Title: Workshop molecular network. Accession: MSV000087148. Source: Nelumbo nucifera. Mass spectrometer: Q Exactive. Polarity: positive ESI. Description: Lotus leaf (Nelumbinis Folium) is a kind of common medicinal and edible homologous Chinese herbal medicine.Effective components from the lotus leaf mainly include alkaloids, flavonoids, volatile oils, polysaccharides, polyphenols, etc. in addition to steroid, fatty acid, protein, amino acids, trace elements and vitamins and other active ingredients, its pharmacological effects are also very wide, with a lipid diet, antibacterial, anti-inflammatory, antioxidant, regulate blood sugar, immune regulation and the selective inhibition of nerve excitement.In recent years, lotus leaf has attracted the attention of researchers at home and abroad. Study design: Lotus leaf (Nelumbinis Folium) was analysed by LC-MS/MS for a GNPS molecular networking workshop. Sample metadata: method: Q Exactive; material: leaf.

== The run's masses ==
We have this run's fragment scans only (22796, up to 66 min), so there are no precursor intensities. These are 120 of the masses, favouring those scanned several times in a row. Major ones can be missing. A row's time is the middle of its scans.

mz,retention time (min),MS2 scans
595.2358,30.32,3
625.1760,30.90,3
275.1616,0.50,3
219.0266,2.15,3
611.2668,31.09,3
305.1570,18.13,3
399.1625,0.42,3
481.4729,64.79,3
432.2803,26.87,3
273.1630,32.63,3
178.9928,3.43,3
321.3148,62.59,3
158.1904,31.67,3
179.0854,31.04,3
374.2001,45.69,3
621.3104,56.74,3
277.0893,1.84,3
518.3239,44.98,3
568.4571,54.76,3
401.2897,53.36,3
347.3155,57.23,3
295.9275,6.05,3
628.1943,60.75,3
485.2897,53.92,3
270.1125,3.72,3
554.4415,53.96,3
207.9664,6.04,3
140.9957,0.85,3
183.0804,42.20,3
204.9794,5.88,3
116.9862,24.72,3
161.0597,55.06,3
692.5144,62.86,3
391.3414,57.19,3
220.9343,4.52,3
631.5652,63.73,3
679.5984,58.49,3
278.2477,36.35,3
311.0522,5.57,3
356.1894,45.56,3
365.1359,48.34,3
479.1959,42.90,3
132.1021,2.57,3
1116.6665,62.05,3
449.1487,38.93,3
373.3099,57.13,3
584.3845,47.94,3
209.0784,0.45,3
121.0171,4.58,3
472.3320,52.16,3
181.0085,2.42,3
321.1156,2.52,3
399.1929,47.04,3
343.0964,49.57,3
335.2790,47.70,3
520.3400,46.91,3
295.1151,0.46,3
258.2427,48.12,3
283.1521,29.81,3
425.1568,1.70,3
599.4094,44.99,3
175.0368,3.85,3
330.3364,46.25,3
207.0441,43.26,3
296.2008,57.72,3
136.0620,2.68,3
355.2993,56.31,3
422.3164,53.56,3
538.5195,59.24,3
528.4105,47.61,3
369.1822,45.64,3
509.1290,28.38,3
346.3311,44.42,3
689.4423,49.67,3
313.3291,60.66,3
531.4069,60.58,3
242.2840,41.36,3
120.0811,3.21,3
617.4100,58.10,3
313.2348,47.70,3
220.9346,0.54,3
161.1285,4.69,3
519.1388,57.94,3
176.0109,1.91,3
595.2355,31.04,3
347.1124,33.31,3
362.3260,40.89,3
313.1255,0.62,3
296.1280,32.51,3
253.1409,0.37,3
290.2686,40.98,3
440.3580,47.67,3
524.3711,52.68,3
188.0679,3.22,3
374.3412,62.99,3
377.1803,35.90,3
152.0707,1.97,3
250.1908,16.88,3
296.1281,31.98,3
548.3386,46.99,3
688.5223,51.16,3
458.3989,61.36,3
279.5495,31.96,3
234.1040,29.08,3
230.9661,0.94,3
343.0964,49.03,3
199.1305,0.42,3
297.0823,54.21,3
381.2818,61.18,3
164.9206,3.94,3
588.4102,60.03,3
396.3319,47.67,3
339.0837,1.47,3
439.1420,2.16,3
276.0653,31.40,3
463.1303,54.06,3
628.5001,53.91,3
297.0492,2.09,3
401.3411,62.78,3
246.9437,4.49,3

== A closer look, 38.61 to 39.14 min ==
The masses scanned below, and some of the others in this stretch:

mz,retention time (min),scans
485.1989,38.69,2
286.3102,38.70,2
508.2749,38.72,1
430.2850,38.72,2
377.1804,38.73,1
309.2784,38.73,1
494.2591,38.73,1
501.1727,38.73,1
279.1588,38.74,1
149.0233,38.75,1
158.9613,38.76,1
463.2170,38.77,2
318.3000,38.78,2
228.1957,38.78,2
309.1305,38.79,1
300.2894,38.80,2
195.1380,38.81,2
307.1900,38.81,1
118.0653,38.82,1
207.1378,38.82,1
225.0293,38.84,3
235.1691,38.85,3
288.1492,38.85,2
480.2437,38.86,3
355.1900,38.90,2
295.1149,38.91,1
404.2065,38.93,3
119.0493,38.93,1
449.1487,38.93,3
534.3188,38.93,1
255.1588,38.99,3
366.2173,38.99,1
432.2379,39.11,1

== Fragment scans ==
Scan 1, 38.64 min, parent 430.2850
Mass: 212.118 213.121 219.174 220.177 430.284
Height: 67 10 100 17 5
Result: Ion formula probably C28H36N3O+.
Peak assignments: 212.118: C13H14N3+; 219.174: C15H23O+; 430.284: precursor
Ranked candidates for C28H35N3O [M+H]+: CC(C)(C)c1cc(CNC(=Nc2ccccc2)Nc2ccccc2)cc(C(C)(C)C)c1O (in silico) (0.13); something else (0.87)

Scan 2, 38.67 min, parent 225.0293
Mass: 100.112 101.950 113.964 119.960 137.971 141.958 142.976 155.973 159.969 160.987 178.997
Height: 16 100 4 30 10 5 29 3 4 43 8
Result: Reads as inorganic or metal-containing ion.

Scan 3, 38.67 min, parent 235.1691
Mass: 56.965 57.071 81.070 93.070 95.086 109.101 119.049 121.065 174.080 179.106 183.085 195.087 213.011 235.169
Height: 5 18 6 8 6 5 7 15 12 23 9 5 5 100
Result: The ion is C15H23O2+.
Peak assignments: 57.071: C4H9+ loss of C11H14O2; 81.070: C6H9+ loss of C9H14O2; 93.070: C7H9+ loss of C8H14O2; 95.086: C7H11+ loss of C8H12O2; 109.101: C8H13+ loss of C7H10O2; 119.049: C8H7O+ loss of C7H16O; 121.065: C8H9O+ loss of C7H14O; 179.106: C11H15O2+ loss of C4H8; 235.169: precursor

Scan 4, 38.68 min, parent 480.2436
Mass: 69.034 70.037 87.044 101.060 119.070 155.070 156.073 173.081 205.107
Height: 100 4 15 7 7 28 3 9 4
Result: Ion C21H38NO11+, likely [M+NH4]+ of C21H34O11; structure open.
Peak assignments: 69.034: C4H5O+; 87.044: C4H7O2+; 101.060: C5H9O2+; 119.070: C5H11O3+; 155.070: C8H11O3+; 173.081: C8H13O4+
Ranked candidates for C21H34O11 [M+NH4]+: COC(=O)CC(C)OC(=O)CC(C)OC(=O)CC(C)OC(=O)CC(C)OC(=O)CC(C)O (in silico) (0.20); something else (0.80)

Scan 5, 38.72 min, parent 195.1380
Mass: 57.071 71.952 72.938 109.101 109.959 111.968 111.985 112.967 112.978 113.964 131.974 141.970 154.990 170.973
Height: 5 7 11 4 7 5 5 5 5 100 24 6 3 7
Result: Ion C12H19O2+, likely [M+H]+ of C12H18O2; structure open. Some main peaks are unassigned, so the spectrum may be mixed.

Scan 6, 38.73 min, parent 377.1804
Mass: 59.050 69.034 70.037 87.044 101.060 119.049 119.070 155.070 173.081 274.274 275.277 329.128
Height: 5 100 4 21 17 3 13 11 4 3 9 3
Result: Ion C17H29O9+, likely [M+H]+ of C17H28O9; structure open. Likely class: Carboxylic acids and derivatives.
Peak assignments: 59.050: C3H7O+; 69.034: C4H5O+; 87.044: C4H7O2+; 101.060: C5H9O2+; 119.070: C5H11O3+; 155.070: C8H11O3+
Ranked candidates for C17H28O9 [M+H]+: COC(=O)CC(C)OC(=O)CC(C)OC(=O)CC(C)OC(=O)CC(C)O (in silico) (0.15); COC(C)CC(=O)OC(C)CC(=O)OC(C)CC(=O)OC(C)CC(=O)O (in silico) (0.03); something else (0.82)

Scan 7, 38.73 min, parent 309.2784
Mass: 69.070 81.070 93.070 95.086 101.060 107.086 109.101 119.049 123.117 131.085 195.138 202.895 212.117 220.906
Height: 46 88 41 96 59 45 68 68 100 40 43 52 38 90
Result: Low-mass fragments fit 123.117 C9H15+, 109.101 C8H13+, 107.086 C8H11+, 101.060 C5H9O2+, 95.086 C7H11+, 93.070 C7H9+, 81.070 C6H9+. No confident formula. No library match.

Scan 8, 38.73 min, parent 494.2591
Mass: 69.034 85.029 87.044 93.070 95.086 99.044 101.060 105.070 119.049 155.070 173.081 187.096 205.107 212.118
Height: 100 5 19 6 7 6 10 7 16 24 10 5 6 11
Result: Ion formula probably C22H40NO11+.
Peak assignments: 69.034: C4H5O+; 85.029: C4H5O2+; 87.044: C4H7O2+; 93.070: C7H9+; 95.086: C7H11+; 99.044: C5H7O2+; 101.060: C5H9O2+; 105.070: C8H9+; 119.049: C8H7O+; 155.070: C8H11O3+; 173.081: C8H13O4+; 187.096: C9H15O4+; 205.107: C9H17O5+

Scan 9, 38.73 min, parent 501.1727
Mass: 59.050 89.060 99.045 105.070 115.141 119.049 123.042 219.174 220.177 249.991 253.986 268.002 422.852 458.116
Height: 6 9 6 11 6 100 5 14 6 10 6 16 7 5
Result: Ion C21H34KO11+, likely [M+K]+ of C21H34O11; structure open. Likely class: Carboxylic acids and derivatives. Another ion of the same compound would help confirm this.
Peak assignments: 59.050: C3H7O+; 89.060: C4H9O2+; 99.045: C5H7O2+; 105.070: C8H9+; 119.049: C8H7O+; 219.174: C15H23O+

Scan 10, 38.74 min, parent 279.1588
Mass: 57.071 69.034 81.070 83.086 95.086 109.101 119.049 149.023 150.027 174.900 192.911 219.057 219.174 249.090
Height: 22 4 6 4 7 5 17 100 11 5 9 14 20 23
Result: Ion C16H23O4+, likely [M+H]+ of C16H22O4; structure open. Likely class: Benzene and substituted derivatives.
Peak assignments: 57.071: C4H9+; 69.034: C4H5O+; 81.070: C6H9+ loss of C10H14O4; 83.086: C6H11+ loss of C10H12O4; 95.086: C7H11+ loss of C9H12O4; 109.101: C8H13+ loss of C8H10O4; 119.049: C8H7O+ loss of C8H16O3; 149.023: C8H5O3+ loss of C8H18O
Ranked candidates for C16H22O4 [M+H]+: Dibutyl phthalate, CCCCOC(=O)c1ccccc1C(=O)OCCCC (0.18); Diisobutyl phthalate, CC(C)COC(=O)c1ccccc1C(=O)OCC(C)C (0.06); MEHP, CCCCC(CC)COC(=O)c1ccccc1C(=O)O (0.03); something else (0.73)

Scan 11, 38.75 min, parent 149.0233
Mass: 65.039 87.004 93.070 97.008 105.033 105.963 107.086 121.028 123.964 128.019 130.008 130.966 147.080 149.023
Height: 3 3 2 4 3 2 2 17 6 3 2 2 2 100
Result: The ion is C8H5O3+. May be an in-source fragment.

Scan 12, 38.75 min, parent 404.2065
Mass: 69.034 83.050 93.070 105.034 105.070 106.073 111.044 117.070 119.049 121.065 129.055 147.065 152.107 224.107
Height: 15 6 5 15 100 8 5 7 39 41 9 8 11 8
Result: Ion C22H30NO6+, likely [M+NH4]+ of C22H26O6; structure open.
Peak assignments: 69.034: C4H5O+; 83.050: C5H7O+; 93.070: C7H9+; 105.034: C7H5O+; 105.070: C8H9+; 111.044: C6H7O2+; 117.070: C9H9+; 119.049: C8H7O+; 121.065: C8H9O+; 129.055: C6H9O3+; 147.065: C6H11O4+; 152.107: C9H14NO+; 224.107: C15H14NO+ loss of C7H16O5
Ranked candidates for C22H26O6 [M+NH4]+: Cc1ccc(C2OC3COC(c4ccc(C)cc4)OC3C(C(O)CO)O2)cc1 (0.47); Cc1ccc(C2OCC(C(O)C(O)C3COC(c4ccc(C)cc4)O3)O2)cc1 (0.09); Cc1ccccc1C1OC2COC(c3ccccc3C)OC2C(C(O)CO)O1 (0.04); Cc1ccc(C2OCC(C3OC(c4ccc(C)cc4)OC3C(O)CO)O2)cc1 (0.03); something else (0.37)

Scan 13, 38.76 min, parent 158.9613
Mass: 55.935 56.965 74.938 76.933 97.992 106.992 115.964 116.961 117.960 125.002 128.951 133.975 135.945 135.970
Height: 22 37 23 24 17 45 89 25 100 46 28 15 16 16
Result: Reads as salt cluster ion.

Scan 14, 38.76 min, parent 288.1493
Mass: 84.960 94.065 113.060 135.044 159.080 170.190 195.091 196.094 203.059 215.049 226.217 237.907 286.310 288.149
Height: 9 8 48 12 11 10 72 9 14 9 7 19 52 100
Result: [M+H]+ of C19H17N3; a weak lead is C.I. Basic Red 9, N=C1C=CC(=C(c2ccc(N)cc2)c2ccc(N)cc2)C=C1 or something close to it.

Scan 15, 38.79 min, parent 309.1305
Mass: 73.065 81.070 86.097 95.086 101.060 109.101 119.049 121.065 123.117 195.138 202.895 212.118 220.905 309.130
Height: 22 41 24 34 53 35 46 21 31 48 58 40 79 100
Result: Low-mass fragments fit 123.117 C9H15+, 121.065 C8H9O+, 109.101 C8H13+, 101.060 C5H9O2+, 95.086 C7H11+, 86.097 C5H12N+, 81.070 C6H9+, 73.065 C4H9O+. No confident formula. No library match.

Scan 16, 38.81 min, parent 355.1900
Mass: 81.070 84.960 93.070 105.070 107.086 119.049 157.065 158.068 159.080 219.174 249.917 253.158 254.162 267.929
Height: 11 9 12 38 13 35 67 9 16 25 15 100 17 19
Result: Ion C22H27O4+, likely [M+H]+ of C22H26O4; structure open. Likely class: Steroids and steroid derivatives.
Peak assignments: 81.070: C6H9+; 93.070: C7H9+; 105.070: C8H9+; 107.086: C8H11+; 119.049: C8H7O+; 157.065: C11H9O+ loss of C11H18O3; 159.080: C11H11O+ loss of C11H16O3; 219.174: C15H23O+ loss of C7H4O3; 253.158: C18H21O+ loss of C4H6O3
Ranked candidates for C22H26O4 [M+H]+: CC(=O)Oc1ccc2c(c1)C=CC1C2CCC2(C)C(OC(C)=O)CCC12 (in silico) (0.11); something else (0.89)

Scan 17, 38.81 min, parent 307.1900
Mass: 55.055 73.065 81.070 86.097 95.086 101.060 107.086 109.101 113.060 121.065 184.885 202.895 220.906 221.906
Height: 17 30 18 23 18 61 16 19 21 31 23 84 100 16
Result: Low-mass fragments fit 121.065 C8H9O+, 113.060 C6H9O2+, 109.101 C8H13+, 107.086 C8H11+, 101.060 C5H9O2+, 95.086 C7H11+, 86.097 C5H12N+, 81.070 C6H9+, 55.055 C4H7+. No confident formula. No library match.

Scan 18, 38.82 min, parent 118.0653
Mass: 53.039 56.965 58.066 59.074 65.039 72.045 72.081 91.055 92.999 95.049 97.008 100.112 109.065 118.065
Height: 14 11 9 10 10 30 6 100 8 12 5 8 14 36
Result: The ion is C8H8N+.
Peak assignments: 53.039: C4H5+ loss of C4H3N; 65.039: C5H5+ loss of C3H3N; 91.055: C7H7+ loss of HCN; 118.065: precursor

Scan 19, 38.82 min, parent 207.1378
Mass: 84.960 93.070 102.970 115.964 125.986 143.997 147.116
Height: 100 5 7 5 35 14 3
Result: Ion formula probably C13H19O2+. This spectrum alone may not be enough to confirm it. Some main peaks are unassigned, so the spectrum may be mixed.

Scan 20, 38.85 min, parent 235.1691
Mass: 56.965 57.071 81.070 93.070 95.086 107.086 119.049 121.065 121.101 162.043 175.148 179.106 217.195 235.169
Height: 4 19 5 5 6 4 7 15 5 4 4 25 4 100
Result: Ion C15H23O2+, likely [M+H]+ of C15H22O2; structure open.
Peak assignments: 57.071: C4H9+ loss of C11H14O2; 81.070: C6H9+ loss of C9H14O2; 93.070: C7H9+ loss of C8H14O2; 95.086: C7H11+ loss of C8H12O2; 107.086: C8H11+ loss of C7H12O2; 119.049: C8H7O+ loss of C7H16O; 121.065: C8H9O+ loss of C7H14O; 121.101: C9H13+ loss of C6H10O2; 175.148: C13H19+ loss of C2H4O2; 179.106: C11H15O2+ loss of C4H8; 235.169: precursor
Ranked candidates for C15H22O2 [M+H]+: 3,5-Ditert-butyl-4-hydroxybenzaldehyde, CC(C)(C)c1cc(C=O)cc(C(C)(C)C)c1O (0.10); 3,5-Di-tert-butylsalicylaldehyde, CC(C)(C)c1cc(C=O)c(O)c(C(C)(C)C)c1 (0.07); something else (0.83)

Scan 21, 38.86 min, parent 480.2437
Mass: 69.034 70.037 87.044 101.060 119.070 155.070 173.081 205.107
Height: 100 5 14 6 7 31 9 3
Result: Ion C21H38NO11+, likely [M+NH4]+ of C21H34O11; structure open. Likely class: Carboxylic acids and derivatives.
Peak assignments: 69.034: C4H5O+; 87.044: C4H7O2+; 101.060: C5H9O2+; 119.070: C5H11O3+; 155.070: C8H11O3+; 173.081: C8H13O4+
Ranked candidates for C21H34O11 [M+NH4]+: COC(=O)CC(C)OC(=O)CC(C)OC(=O)CC(C)OC(=O)CC(C)OC(=O)CC(C)O (in silico) (0.20); something else (0.80)

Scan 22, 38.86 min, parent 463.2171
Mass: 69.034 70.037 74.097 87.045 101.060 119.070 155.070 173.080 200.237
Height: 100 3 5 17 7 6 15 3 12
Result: Elutes with scan 9, and together they fit one molecule, C21H34O11, as [M+K]+ there and [M+H]+ here. That would make the ion C21H35O11+.
Peak assignments: 69.034: C4H5O+; 87.045: C4H7O2+; 101.060: C5H9O2+; 119.070: C5H11O3+; 155.070: C8H11O3+

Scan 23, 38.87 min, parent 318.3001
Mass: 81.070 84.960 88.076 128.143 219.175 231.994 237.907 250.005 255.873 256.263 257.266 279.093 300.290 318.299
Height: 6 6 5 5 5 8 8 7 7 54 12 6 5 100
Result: The ion is C18H40NO3+.
Peak assignments: 81.070: C6H9+; 88.076: C4H10NO+; 128.143: C8H18N+ loss of C10H22O3; 256.263: C16H34NO+ loss of C2H6O2; 300.290: C18H38NO2+ loss of H2O; 318.299: precursor

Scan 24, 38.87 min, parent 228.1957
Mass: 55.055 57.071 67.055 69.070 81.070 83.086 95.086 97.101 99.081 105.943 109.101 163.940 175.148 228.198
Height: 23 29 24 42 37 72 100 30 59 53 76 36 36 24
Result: The ion is C13H26NO2+.
Peak assignments: 55.055: C4H7+ loss of C9H19NO2; 57.071: C4H9+ loss of C9H17NO2; 67.055: C5H7+ loss of C8H19NO2; 69.070: C5H9+ loss of C8H17NO2; 81.070: C6H9+ loss of C7H17NO2; 83.086: C6H11+ loss of C7H15NO2; 95.086: C7H11+ loss of C6H15NO2; 97.101: C7H13+ loss of C6H13NO2; 99.081: C6H11O+ loss of C7H15NO; 109.101: C8H13+ loss of C5H13NO2; 175.148: C13H19+ loss of 2 H2O + NH3; 228.198: precursor

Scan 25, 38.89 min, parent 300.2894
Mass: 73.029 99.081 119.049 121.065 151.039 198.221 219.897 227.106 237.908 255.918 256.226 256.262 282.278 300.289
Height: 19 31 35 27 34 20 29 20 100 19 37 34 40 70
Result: The ion is C18H38NO2+.

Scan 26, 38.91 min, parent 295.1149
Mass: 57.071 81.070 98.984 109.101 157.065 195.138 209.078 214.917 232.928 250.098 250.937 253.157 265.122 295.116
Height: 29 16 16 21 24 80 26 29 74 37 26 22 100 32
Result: Low-mass fragments fit 157.065 C11H9O+, 109.101 C8H13+, 81.070 C6H9+. No confident formula. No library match.

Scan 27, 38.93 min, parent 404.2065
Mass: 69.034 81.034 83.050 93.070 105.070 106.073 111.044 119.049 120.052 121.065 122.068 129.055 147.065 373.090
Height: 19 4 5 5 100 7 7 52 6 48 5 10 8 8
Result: Ion C22H30NO6+, likely [M+NH4]+ of C22H26O6; structure open.
Peak assignments: 69.034: C4H5O+; 81.034: C5H5O+; 83.050: C5H7O+; 93.070: C7H9+; 105.070: C8H9+; 111.044: C6H7O2+; 119.049: C8H7O+; 121.065: C8H9O+; 129.055: C6H9O3+; 147.065: C6H11O4+
Ranked candidates for C22H26O6 [M+NH4]+: Cc1ccc(C2OC3COC(c4ccc(C)cc4)OC3C(C(O)CO)O2)cc1 (0.47); Cc1ccc(C2OCC(C(O)C(O)C3COC(c4ccc(C)cc4)O3)O2)cc1 (0.09); Cc1ccccc1C1OC2COC(c3ccccc3C)OC2C(C(O)CO)O1 (0.04); Cc1ccc(C2OCC(C3OC(c4ccc(C)cc4)OC3C(O)CO)O2)cc1 (0.03); something else (0.37)

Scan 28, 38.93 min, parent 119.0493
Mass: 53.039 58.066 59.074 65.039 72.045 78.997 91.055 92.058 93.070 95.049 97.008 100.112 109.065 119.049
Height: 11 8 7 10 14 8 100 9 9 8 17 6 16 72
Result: The ion is C8H7O+. May be an in-source fragment.
Peak assignments: 53.039: C4H5+ loss of C4H2O; 65.039: C5H5+ loss of C3H2O; 91.055: C7H7+ loss of CO; 119.049: precursor

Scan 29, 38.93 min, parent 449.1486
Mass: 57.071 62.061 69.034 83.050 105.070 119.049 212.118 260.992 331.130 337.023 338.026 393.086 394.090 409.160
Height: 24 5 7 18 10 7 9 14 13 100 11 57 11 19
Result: Neutral losses: C4H8 to 393.086. Low-mass fragments fit 119.049 C8H7O+, 105.070 C8H9+, 83.050 C5H7O+, 69.034 C4H5O+. No confident formula. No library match.

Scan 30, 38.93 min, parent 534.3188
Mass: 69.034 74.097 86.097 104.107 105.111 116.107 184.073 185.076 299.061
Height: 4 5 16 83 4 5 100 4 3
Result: Probably PC 18:2, C26H48NO8P, as [M+H]+.
Peak assignments: 74.097: C4H12N+; 86.097: C5H12N+; 104.107: C5H14NO+; 116.107: C6H14NO+; 184.073: C5H15NO4P+

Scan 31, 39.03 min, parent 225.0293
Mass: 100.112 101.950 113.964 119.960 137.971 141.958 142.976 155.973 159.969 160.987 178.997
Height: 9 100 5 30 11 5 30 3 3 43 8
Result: Reads as inorganic or metal-containing ion.

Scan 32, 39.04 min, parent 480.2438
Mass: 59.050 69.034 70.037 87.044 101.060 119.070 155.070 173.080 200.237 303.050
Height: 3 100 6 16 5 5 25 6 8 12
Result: Ion C21H38NO11+, likely [M+NH4]+ of C21H34O11; structure open. Likely class: Carboxylic acids and derivatives.
Peak assignments: 69.034: C4H5O+; 87.044: C4H7O2+; 101.060: C5H9O2+; 119.070: C5H11O3+; 155.070: C8H11O3+; 173.080: C8H13O4+; 200.237: C13H30N+
Ranked candidates for C21H34O11 [M+NH4]+: COC(=O)CC(C)OC(=O)CC(C)OC(=O)CC(C)OC(=O)CC(C)OC(=O)CC(C)O (in silico) (0.20); something else (0.80)

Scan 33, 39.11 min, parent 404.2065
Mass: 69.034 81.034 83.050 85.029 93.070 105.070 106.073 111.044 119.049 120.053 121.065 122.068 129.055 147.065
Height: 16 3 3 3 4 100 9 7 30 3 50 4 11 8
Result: Ion C22H30NO6+, likely [M+NH4]+ of C22H26O6; structure open.
Peak assignments: 69.034: C4H5O+; 93.070: C7H9+; 105.070: C8H9+; 111.044: C6H7O2+; 119.049: C8H7O+; 121.065: C8H9O+; 129.055: C6H9O3+; 147.065: C6H11O4+
Ranked candidates for C22H26O6 [M+NH4]+: Cc1ccc(C2OC3COC(c4ccc(C)cc4)OC3C(C(O)CO)O2)cc1 (0.47); Cc1ccc(C2OCC(C(O)C(O)C3COC(c4ccc(C)cc4)O3)O2)cc1 (0.09); Cc1ccccc1C1OC2COC(c3ccccc3C)OC2C(C(O)CO)O1 (0.04); Cc1ccc(C2OCC(C3OC(c4ccc(C)cc4)OC3C(O)CO)O2)cc1 (0.03); something else (0.37)

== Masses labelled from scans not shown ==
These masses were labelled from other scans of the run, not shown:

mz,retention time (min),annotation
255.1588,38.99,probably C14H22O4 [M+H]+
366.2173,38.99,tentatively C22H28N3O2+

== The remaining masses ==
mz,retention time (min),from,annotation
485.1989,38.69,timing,probably [M+Na]+ of the molecule that gives 501.1727 (C21H34O11)
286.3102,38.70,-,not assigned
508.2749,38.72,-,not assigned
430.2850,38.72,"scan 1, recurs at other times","tentatively C28H36N3O+ (perhaps background, or a peak's tail)"
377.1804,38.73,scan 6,probably C17H28O9 [M+H]+
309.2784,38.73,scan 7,not assigned
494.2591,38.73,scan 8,tentatively C22H40NO11+
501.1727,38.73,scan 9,probably C21H34O11 [M+K]+
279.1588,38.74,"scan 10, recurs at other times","probably C16H22O4 [M+H]+ (perhaps background, or a peak's tail)"
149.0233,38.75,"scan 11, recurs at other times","probably C8H5O3+ (perhaps background, or a peak's tail)"
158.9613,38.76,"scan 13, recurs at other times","probably a salt cluster ion (perhaps background, or a peak's tail)"
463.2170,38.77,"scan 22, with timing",probably [M+H]+ of the molecule that gives 501.1727 (C21H34O11)
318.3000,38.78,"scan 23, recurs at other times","C18H40NO3+ (perhaps background, or a peak's tail)"
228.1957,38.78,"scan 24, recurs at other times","C13H26NO2+ (perhaps background, or a peak's tail)"
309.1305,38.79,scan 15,not assigned
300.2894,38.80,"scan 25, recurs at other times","probably C18H38NO2+ (perhaps background, or a peak's tail)"
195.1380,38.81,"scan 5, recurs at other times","probably C12H18O2 [M+H]+ (the spectrum may be mixed) (perhaps background, or a peak's tail)"
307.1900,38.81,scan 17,not assigned
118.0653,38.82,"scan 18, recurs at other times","C8H8N+ (perhaps background, or a peak's tail)"
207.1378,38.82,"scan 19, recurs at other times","tentatively C13H19O2+ (the spectrum may be mixed) (perhaps background, or a peak's tail)"
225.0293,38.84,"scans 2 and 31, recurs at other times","probably an inorganic or metal-containing ion (perhaps background, or a peak's tail)"
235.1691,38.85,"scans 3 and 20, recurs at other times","probably C15H22O2 [M+H]+ (perhaps background, or a peak's tail)"
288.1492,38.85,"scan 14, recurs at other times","tentatively C.I. Basic Red 9 or an isomer, C19H17N3 [M+H]+, usually a lab contaminant (perhaps background, or a peak's tail)"
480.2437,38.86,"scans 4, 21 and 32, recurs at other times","probably C21H34O11 [M+NH4]+ (perhaps background, or a peak's tail)"
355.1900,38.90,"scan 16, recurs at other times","probably C22H26O4 [M+H]+ (perhaps background, or a peak's tail)"
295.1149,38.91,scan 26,not assigned
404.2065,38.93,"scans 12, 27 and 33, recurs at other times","probably C22H26O6 [M+NH4]+ (perhaps background, or a peak's tail)"
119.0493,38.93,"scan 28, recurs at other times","probably C8H7O+ (perhaps background, or a peak's tail)"
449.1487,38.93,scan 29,not assigned
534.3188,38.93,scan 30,"likely PC 18:2, C26H48NO8P [M+H]+"
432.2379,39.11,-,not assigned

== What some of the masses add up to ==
- At 38.73 min, 3 masses probably come from one molecule, C21H34O11: 501.1727 [M+K]+, 463.2170 [M+H]+ and 485.1989 [M+Na]+.